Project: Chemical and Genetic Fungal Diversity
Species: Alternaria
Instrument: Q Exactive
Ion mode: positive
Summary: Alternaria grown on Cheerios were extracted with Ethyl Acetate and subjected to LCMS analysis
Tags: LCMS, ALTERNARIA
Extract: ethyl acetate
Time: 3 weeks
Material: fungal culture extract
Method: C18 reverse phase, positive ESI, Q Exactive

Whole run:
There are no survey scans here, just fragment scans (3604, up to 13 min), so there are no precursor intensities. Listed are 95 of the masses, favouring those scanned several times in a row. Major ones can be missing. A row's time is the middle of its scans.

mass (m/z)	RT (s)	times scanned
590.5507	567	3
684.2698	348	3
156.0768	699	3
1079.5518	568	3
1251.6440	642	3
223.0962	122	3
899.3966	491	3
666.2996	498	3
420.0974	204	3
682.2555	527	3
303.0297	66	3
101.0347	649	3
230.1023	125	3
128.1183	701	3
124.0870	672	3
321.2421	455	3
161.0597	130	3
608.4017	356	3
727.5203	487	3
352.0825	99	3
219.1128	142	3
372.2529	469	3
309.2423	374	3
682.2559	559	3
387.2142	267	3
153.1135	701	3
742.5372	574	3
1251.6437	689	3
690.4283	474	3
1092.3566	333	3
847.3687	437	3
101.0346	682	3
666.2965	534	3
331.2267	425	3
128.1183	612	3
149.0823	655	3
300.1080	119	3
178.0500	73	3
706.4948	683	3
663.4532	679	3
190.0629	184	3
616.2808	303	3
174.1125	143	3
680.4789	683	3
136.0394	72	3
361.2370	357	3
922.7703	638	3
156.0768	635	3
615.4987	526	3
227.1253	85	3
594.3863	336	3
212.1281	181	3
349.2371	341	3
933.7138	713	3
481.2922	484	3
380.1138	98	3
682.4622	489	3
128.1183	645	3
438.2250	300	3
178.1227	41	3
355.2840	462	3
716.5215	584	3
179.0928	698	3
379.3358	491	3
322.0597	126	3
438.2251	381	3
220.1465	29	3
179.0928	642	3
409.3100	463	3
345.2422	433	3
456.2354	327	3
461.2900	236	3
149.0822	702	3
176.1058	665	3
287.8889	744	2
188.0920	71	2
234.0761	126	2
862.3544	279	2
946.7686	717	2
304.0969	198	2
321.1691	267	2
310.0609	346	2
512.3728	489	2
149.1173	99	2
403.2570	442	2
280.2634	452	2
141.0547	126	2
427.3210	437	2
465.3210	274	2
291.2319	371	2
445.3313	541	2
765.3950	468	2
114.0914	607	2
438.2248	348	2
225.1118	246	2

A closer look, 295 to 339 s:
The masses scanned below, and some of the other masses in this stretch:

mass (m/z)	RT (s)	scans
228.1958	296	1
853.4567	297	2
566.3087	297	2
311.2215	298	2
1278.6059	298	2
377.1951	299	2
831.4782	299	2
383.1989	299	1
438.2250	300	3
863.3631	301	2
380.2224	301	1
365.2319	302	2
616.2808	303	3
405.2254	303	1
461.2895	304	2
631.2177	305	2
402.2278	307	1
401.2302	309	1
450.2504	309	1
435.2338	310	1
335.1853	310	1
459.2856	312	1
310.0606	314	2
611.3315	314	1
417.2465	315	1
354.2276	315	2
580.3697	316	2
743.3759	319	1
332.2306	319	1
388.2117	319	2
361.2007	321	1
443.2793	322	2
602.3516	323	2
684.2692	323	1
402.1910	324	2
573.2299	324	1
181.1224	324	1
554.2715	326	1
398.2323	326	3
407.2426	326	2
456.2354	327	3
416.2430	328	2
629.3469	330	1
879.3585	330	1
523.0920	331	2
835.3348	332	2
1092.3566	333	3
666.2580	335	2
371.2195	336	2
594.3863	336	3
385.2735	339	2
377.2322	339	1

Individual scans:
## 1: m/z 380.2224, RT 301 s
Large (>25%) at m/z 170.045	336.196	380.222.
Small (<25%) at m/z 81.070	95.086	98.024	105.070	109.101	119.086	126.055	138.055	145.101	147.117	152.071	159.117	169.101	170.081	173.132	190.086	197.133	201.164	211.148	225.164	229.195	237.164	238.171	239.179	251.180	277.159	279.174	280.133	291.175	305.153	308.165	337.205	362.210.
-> The ion is C24H30NO3+. A better scan would help confirm this. (p = 0.91).
Peak formulas, by exact mass: 380.222: C24H30NO3+ (precursor); 337.205: C22H27NO2+•; 336.196: C22H26NO2+ (loss of C2H4O); 308.165: C20H22NO2+ (loss of C4H8O); 305.153: C21H21O2+ (loss of C3H9NO); 291.175: C21H23O+ (loss of C3H7NO2); 280.133: C18H18NO2+; 279.174: C20H23O+; 277.159: C20H21O+; 251.180: C19H23+; 239.179: C18H23+; 238.171: C18H22+•; 237.164: C18H21+; 229.195: C17H25+; 225.164: C17H21+; 211.148: C16H19+; 201.164: C15H21+; 197.133: C15H17+; 190.086: C11H12NO2+; 173.132: C13H17+; 170.081: C8H12NO3+; 169.101: C13H13+; 159.117: C12H15+; 152.071: C8H10NO2+; 147.117: C11H15+; 145.101: C11H13+; 138.055: C7H8NO2+; 126.055: C6H8NO2+; 119.086: C9H11+; 109.101: C8H13+; 105.070: C8H9+; 98.024: C4H4NO2+; 95.086: C7H11+; 81.070: C6H9+

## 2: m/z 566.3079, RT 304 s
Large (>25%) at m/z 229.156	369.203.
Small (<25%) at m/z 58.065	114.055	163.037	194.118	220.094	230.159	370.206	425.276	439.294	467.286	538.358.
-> Ion formula probably C26H49NO10P+. A better scan would help confirm this. (p = 0.84).
Peak formulas, by exact mass: 369.203: C16H34O7P+; 194.118: C11H16NO2+

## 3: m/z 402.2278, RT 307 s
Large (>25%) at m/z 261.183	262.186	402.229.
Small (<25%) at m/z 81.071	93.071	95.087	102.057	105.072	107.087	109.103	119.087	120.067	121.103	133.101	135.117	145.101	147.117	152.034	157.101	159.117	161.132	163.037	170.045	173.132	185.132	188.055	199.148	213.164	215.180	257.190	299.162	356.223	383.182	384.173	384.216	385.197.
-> The ion is C23H32NO5+. A better scan would help confirm this.

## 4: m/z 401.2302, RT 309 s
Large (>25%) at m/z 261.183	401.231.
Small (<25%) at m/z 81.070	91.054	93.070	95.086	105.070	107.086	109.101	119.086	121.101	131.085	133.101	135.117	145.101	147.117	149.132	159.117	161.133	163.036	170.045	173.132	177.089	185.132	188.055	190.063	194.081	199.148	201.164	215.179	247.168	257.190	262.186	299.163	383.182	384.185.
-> Likely formula C22H34O5 ([M+Na]+, ion C22H34NaO5+). (p = 0.78).
Peak formulas, by exact mass: 401.231: C22H34NaO5+ (precursor); 261.183: C15H26NaO2+; 257.190: C18H25O+; 201.164: C15H21+; 159.117: C12H15+; 149.132: C11H17+; 147.117: C11H15+; 145.101: C11H13+; 133.101: C10H13+; 121.101: C9H13+; 119.086: C9H11+; 109.101: C8H13+; 107.086: C8H11+; 105.070: C8H9+; 95.086: C7H11+; 81.070: C6H9+

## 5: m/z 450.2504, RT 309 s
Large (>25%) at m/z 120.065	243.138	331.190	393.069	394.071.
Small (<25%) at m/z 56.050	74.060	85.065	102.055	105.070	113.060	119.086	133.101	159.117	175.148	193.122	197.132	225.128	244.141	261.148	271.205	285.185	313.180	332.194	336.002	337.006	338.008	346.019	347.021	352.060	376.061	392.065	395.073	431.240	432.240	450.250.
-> Likely formula C24H35NO7 ([M+H]+, ion C24H36NO7+). (p = 0.90).
Peak formulas, by exact mass: 450.250: C24H36NO7+ (precursor); 432.240: C24H34NO6+ (loss of H2O); 331.190: C20H27O4+; 313.180: C20H25O3+; 285.185: C19H25O2+; 271.205: C19H27O+; 261.148: C16H21O3+; 243.138: C16H19O2+; 225.128: C16H17O+; 197.132: C15H17+; 175.148: C13H19+; 159.117: C12H15+; 120.065: C4H10NO3+; 119.086: C9H11+; 113.060: C6H9O2+; 105.070: C8H9+; 102.055: C4H8NO2+; 85.065: C5H9O+; 74.060: C3H8NO+; 56.050: C3H6N+

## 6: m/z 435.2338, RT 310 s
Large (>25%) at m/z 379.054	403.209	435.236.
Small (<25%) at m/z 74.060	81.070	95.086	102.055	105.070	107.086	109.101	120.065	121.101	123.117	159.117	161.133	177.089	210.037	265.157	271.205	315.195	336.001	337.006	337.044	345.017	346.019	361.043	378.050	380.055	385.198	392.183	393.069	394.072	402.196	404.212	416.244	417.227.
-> Ion formula probably C22H36NaO7+. A better scan would help confirm this. (p = 0.80).
Peak formulas, by exact mass: 435.236: C22H36NaO7+ (precursor); 403.209: C21H32NaO6+ (loss of CH4O); 315.195: C20H27O3+; 161.133: C12H17+; 109.101: C8H13+; 95.086: C7H11+; 81.070: C6H9+

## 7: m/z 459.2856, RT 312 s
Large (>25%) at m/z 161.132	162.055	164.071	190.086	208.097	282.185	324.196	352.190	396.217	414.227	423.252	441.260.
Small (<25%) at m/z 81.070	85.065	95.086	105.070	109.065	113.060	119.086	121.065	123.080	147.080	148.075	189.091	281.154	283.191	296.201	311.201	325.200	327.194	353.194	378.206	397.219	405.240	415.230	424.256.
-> Ion formula probably C26H39N2O5+. (p = 0.77).
Peak formulas, by exact mass: 414.227: C24H32NO5+ (loss of C2H7N); 405.240: C22H33N2O5+ (loss of C4H6); 396.217: C24H30NO4+; 378.206: C24H28NO3+; 324.196: C21H26NO2+; 311.201: C21H27O2+; 296.201: C20H26NO+; 282.185: C19H24NO+; 281.154: C19H21O2+; 208.097: C11H14NO3+; 190.086: C11H12NO2+; 189.091: C12H13O2+; 164.071: C9H10NO2+; 162.055: C9H8NO2+; 161.132: C12H17+; 148.075: C9H10NO+; 147.080: C10H11O+; 123.080: C8H11O+; 121.065: C8H9O+; 119.086: C9H11+; 113.060: C6H9O2+; 109.065: C7H9O+; 105.070: C8H9+; 95.086: C7H11+; 85.065: C5H9O+; 81.070: C6H9+

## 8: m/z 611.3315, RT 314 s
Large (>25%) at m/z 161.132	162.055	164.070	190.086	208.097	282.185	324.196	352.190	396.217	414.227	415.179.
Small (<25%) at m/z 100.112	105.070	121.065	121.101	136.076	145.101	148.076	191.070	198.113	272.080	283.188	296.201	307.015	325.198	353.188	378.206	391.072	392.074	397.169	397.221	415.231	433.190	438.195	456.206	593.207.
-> By mass alone: 161.132 C12H17+, 136.076 C8H10NO+, 121.065 C8H9O+, 105.070 C8H9+.

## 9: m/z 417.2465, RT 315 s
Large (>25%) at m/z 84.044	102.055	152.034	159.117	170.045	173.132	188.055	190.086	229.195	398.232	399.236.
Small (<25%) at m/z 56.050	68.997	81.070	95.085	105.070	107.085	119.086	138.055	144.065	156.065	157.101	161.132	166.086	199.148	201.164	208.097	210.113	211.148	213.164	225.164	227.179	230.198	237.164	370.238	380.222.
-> Ion formula probably C24H34NO5+. The selected precursor is its M+1 isotope peak. (p = 0.86)

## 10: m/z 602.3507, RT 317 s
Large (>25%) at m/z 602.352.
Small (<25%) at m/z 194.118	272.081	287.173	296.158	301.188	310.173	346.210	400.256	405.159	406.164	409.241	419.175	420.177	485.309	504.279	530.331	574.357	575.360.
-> The ion is C29H49N5NaO7+.

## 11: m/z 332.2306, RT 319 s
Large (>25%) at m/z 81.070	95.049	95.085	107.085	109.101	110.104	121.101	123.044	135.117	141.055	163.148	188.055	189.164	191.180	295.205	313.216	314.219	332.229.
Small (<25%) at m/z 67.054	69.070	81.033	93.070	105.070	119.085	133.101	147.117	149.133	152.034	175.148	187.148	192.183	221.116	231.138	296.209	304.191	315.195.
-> By mass alone: 163.148 C12H19+, 149.133 C11H17+, 147.117 C11H15+, 135.117 C10H15+, 133.101 C10H13+, 123.044 C7H7O2+, 121.101 C9H13+, 119.085 C9H11+, 109.101 C8H13+, 107.085 C8H11+, 105.070 C8H9+, 95.085 C7H11+, 95.049 C6H7O+, 93.070 C7H9+, 81.070 C6H9+, 81.033 C5H5O+, 69.070 C5H9+, 67.054 C5H7+.

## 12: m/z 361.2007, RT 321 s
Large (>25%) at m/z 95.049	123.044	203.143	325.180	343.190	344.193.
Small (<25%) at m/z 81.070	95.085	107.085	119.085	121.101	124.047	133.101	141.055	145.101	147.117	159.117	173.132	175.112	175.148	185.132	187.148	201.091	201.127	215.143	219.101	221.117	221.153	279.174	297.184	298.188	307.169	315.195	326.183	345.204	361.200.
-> Likely formula C21H28O5 ([M+H]+, ion C21H29O5+). (p = 0.89).
Peak formulas, by exact mass: 361.200: C21H29O5+ (precursor); 343.190: C21H27O4+ (loss of H2O); 325.180: C21H25O3+ (loss of 2 H2O); 315.195: C20H27O3+ (loss of CH2O2); 307.169: C21H23O2+ (loss of 3 H2O); 297.184: C20H25O2+ (loss of CH2O2 + H2O); 279.174: C20H23O+; 221.153: C14H21O2+; 221.117: C13H17O3+; 219.101: C13H15O3+; 215.143: C15H19O+; 203.143: C14H19O+; 201.127: C14H17O+; 201.091: C13H13O2+; 187.148: C14H19+; 185.132: C14H17+; 175.148: C13H19+; 175.112: C12H15O+; 173.132: C13H17+; 159.117: C12H15+; 147.117: C11H15+; 145.101: C11H13+; 141.055: C7H9O3+; 133.101: C10H13+; 123.044: C7H7O2+; 121.101: C9H13+; 119.085: C9H11+; 107.085: C8H11+; 95.085: C7H11+; 95.049: C6H7O+; 81.070: C6H9+

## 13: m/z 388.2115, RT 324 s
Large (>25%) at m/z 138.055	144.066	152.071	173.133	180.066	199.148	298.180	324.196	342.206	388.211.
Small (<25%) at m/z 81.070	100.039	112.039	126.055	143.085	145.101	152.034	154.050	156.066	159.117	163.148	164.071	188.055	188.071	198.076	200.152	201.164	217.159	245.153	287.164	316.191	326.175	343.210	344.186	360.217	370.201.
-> The ion is C22H30NO5+. (p = 1.00).
Peak formulas, by exact mass: 388.211: C22H30NO5+ (precursor); 370.201: C22H28NO4+ (loss of H2O); 360.217: C21H30NO4+ (loss of CO); 344.186: C20H26NO4+ (loss of C2H4O); 342.206: C21H28NO3+ (loss of CH2O2); 326.175: C20H24NO3+ (loss of C2H6O2); 324.196: C21H26NO2+ (loss of CH2O2 + H2O); 316.191: C19H26NO3+ (loss of C3H4O2); 298.180: C19H24NO2+ (loss of C3H6O3); 287.164: C18H23O3+; 245.153: C16H21O2+; 217.159: C15H21O+; 201.164: C15H21+; 199.148: C15H19+; 198.076: C9H12NO4+; 188.071: C11H10NO2+; 188.055: C7H10NO5+; 180.066: C9H10NO3+; 173.133: C13H17+; 164.071: C9H10NO2+; 163.148: C12H19+; 159.117: C12H15+; 156.066: C7H10NO3+; 154.050: C7H8NO3+; 152.071: C8H10NO2+; 152.034: C7H6NO3+; 145.101: C11H13+; 144.066: C6H10NO3+; 143.085: C11H11+; 138.055: C7H8NO2+; 126.055: C6H8NO2+; 112.039: C5H6NO2+; 100.039: C4H6NO2+; 81.070: C6H9+

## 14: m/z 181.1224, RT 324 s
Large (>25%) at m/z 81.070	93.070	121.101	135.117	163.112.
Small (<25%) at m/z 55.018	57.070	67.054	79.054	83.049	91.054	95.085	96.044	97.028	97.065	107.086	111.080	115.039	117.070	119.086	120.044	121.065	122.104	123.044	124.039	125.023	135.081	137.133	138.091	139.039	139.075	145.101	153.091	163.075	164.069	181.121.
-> Likely formula C11H16O2 ([M+H]+, ion C11H17O2+). (p = 0.83).
Peak formulas, by exact mass: 181.121: C11H17O2+ (precursor); 163.112: C11H15O+ (loss of H2O); 153.091: C9H13O2+ (loss of C2H4); 145.101: C11H13+ (loss of 2 H2O); 139.075: C8H11O2+ (loss of C3H6); 137.133: C10H17+ (loss of CO2); 135.117: C10H15+ (loss of CH2O2); 135.081: C9H11O+ (loss of C2H6O); 123.044: C7H7O2+ (loss of C4H10); 121.101: C9H13+ (loss of C2H4O2); 121.065: C8H9O+ (loss of C3H8O); 119.086: C9H11+ (loss of C2H6O2); 117.070: C9H9+; 111.080: C7H11O+ (loss of C4H6O); 107.086: C8H11+ (loss of C3H6O2); 97.065: C6H9O+ (loss of C5H8O); 97.028: C5H5O2+ (loss of C6H12); 95.085: C7H11+ (loss of C4H6O2); 93.070: C7H9+ (loss of C4H8O2); 91.054: C7H7+ (loss of C4H10O2); 83.049: C5H7O+ (loss of C6H10O); 81.070: C6H9+; 79.054: C6H7+; 67.054: C5H7+; 57.070: C4H9+

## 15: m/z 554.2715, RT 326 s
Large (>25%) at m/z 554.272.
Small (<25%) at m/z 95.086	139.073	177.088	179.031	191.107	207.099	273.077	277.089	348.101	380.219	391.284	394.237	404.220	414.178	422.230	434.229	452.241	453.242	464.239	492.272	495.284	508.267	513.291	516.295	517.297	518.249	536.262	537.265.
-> Likely formula C29H41NO8 ([M+Na]+, ion C29H41NNaO8+). (p = 0.85).
Peak formulas, by exact mass: 554.272: C29H41NNaO8+ (precursor); 536.262: C29H39NNaO7+ (loss of H2O); 508.267: C28H39NNaO6+ (loss of CH2O2); 492.272: C28H39NNaO5+ (loss of CH2O3); 452.241: C25H35NNaO5+; 434.229: C25H33NNaO4+; 422.230: C24H33NNaO4+; 380.219: C22H31NNaO3+; 277.089: C9H18NaO8+; 207.099: C10H16NaO3+; 177.088: C9H14NaO2+

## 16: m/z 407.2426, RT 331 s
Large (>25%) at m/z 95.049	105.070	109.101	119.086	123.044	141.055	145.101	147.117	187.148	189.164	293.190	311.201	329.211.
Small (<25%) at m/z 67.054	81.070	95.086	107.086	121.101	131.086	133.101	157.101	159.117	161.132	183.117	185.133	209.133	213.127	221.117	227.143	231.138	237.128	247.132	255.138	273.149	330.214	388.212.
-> Likely formula C23H34O6 ([M+H]+, ion C23H35O6+). (p = 0.93).
Peak formulas, by exact mass: 329.211: C21H29O3+ (loss of C2H6O3); 311.201: C21H27O2+; 293.190: C21H25O+; 273.149: C17H21O3+; 247.132: C15H19O3+; 231.138: C15H19O2+; 227.143: C16H19O+; 221.117: C13H17O3+; 213.127: C15H17O+; 209.133: C16H17+; 189.164: C14H21+; 187.148: C14H19+; 185.133: C14H17+; 183.117: C14H15+; 161.132: C12H17+; 159.117: C12H15+; 157.101: C12H13+; 147.117: C11H15+; 145.101: C11H13+; 141.055: C7H9O3+; 133.101: C10H13+; 131.086: C10H11+; 123.044: C7H7O2+; 121.101: C9H13+; 119.086: C9H11+; 109.101: C8H13+; 107.086: C8H11+; 105.070: C8H9+; 95.086: C7H11+; 95.049: C6H7O+; 81.070: C6H9+; 67.054: C5H7+

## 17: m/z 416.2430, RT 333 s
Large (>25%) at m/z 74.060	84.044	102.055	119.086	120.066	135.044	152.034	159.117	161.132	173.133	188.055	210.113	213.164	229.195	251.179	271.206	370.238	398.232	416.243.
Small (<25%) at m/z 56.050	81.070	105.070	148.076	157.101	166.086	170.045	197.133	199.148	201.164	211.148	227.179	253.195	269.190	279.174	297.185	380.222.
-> Likely formula C24H33NO5 ([M+H]+, ion C24H34NO5+). (p = 0.82).
Peak formulas, by exact mass: 416.243: C24H34NO5+ (precursor); 398.232: C24H32NO4+ (loss of H2O); 380.222: C24H30NO3+ (loss of 2 H2O); 370.238: C23H32NO3+ (loss of CH2O2); 297.185: C20H25O2+; 279.174: C20H23O+; 271.206: C19H27O+; 269.190: C19H25O+; 253.195: C19H25+; 251.179: C19H23+; 229.195: C17H25+; 227.179: C17H23+; 213.164: C16H21+; 211.148: C16H19+; 210.113: C11H16NO3+; 201.164: C15H21+; 199.148: C15H19+; 197.133: C15H17+; 188.055: C7H10NO5+; 173.133: C13H17+; 170.045: C7H8NO4+; 166.086: C9H12NO2+; 161.132: C12H17+; 159.117: C12H15+; 157.101: C12H13+; 152.034: C7H6NO3+; 148.076: C9H10NO+; 135.044: C8H7O2+; 120.066: C4H10NO3+; 119.086: C9H11+; 105.070: C8H9+; 102.055: C4H8NO2+; 84.044: C4H6NO+; 81.070: C6H9+; 74.060: C3H8NO+; 56.050: C3H6N+

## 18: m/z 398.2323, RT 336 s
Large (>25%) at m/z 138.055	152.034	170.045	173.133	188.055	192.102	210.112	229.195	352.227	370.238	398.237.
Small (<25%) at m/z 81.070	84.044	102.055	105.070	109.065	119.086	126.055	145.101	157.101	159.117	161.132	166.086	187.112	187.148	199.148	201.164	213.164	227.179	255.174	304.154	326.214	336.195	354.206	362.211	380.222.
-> Likely formula C24H31NO4 ([M+H]+, ion C24H32NO4+). (p = 0.93).
Peak formulas, by exact mass: 398.237: C24H32NO4+ (precursor); 380.222: C24H30NO3+ (loss of H2O); 370.238: C23H32NO3+ (loss of CO); 362.211: C24H28NO2+ (loss of 2 H2O); 354.206: C22H28NO3+ (loss of C2H4O); 352.227: C23H30NO2+ (loss of CH2O2); 336.195: C22H26NO2+ (loss of C2H6O2); 304.154: C17H22NO4+ (loss of C7H10); 255.174: C18H23O+; 229.195: C17H25+; 227.179: C17H23+; 213.164: C16H21+; 210.112: C11H16NO3+; 201.164: C15H21+; 199.148: C15H19+; 192.102: C11H14NO2+; 187.148: C14H19+; 187.112: C13H15O+; 173.133: C13H17+; 170.045: C7H8NO4+; 166.086: C9H12NO2+; 161.132: C12H17+; 159.117: C12H15+; 157.101: C12H13+; 152.034: C7H6NO3+; 145.101: C11H13+; 138.055: C7H8NO2+; 126.055: C6H8NO2+; 119.086: C9H11+; 109.065: C7H9O+; 105.070: C8H9+; 102.055: C4H8NO2+; 84.044: C4H6NO+; 81.070: C6H9+

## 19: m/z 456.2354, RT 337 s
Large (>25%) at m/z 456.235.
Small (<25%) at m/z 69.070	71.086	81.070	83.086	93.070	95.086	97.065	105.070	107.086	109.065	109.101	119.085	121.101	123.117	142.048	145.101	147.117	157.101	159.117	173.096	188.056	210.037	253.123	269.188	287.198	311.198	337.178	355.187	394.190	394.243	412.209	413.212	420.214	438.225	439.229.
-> Likely formula C24H35NO6 ([M+Na]+, ion C24H35NNaO6+). (p = 0.96).
Peak formulas, by exact mass: 456.235: C24H35NNaO6+ (precursor); 438.225: C24H33NNaO5+ (loss of H2O); 412.209: C22H31NNaO5+ (loss of C2H4O); 355.187: C20H28NaO4+; 337.178: C20H26NaO3+; 311.198: C19H28NaO2+; 287.198: C17H28NaO2+; 269.188: C17H26NaO+; 253.123: C17H17O2+; 210.037: C7H9NNaO5+; 188.056: C7H10NO5+; 173.096: C12H13O+; 159.117: C12H15+; 157.101: C12H13+; 147.117: C11H15+; 145.101: C11H13+; 142.048: C4H9NNaO3+; 123.117: C9H15+; 121.101: C9H13+; 119.085: C9H11+; 109.101: C8H13+; 109.065: C7H9O+; 107.086: C8H11+; 105.070: C8H9+; 97.065: C6H9O+; 95.086: C7H11+; 93.070: C7H9+; 83.086: C6H11+; 81.070: C6H9+; 71.086: C5H11+; 69.070: C5H9+

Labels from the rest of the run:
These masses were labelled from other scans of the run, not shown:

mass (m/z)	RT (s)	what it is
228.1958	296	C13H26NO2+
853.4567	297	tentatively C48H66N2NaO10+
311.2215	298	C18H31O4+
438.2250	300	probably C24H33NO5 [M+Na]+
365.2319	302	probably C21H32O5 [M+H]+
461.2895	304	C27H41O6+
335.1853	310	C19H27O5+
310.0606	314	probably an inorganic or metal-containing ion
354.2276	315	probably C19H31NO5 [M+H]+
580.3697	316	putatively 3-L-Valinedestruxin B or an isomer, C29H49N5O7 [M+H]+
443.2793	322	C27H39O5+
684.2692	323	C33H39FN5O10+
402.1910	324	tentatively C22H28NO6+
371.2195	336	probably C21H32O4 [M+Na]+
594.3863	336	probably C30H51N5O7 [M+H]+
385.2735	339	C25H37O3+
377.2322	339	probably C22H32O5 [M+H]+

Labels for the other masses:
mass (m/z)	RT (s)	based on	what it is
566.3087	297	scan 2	tentatively C26H49NO10P+
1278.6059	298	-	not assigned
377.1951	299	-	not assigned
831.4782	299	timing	probably [2M+H]+ of the molecule that gives 438.2250 (C24H33NO5)
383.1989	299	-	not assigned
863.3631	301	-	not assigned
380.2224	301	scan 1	probably C24H30NO3+
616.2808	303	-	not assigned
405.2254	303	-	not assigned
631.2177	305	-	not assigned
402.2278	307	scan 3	probably C23H32NO5+
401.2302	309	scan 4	probably C22H34O5 [M+Na]+
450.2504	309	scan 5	probably C24H35NO7 [M+H]+
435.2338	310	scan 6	tentatively C22H36NaO7+
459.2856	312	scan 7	tentatively C26H39N2O5+
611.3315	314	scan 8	not assigned
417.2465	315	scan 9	perhaps an isotope peak of C24H34NO5+
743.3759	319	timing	probably [2M+Na]+ of the molecule that gives 361.2007 (C21H28O5)
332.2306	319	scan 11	not assigned
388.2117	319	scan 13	C22H30NO5+
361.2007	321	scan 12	probably C21H28O5 [M+H]+
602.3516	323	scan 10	probably C29H49N5NaO7+
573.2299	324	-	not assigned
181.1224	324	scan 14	probably C11H16O2 [M+H]+
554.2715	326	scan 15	probably C29H41NO8 [M+Na]+
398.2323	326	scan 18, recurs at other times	probably C24H31NO4 [M+H]+ (perhaps background, or a peak's tail)
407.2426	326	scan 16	probably C23H34O6 [M+H]+
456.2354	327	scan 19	probably C24H35NO6 [M+Na]+
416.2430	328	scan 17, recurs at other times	probably C24H33NO5 [M+H]+ (perhaps background, or a peak's tail)
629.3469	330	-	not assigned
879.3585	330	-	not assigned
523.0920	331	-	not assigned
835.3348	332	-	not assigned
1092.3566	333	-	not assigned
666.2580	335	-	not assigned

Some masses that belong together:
- At 300 s, 2 masses probably come from one molecule, C24H33NO5: 438.2250 [M+Na]+ and 831.4782 [2M+H]+.
- At 321 s, 2 masses probably come from one molecule, C21H28O5: 361.2007 [M+H]+ and 743.3759 [2M+Na]+.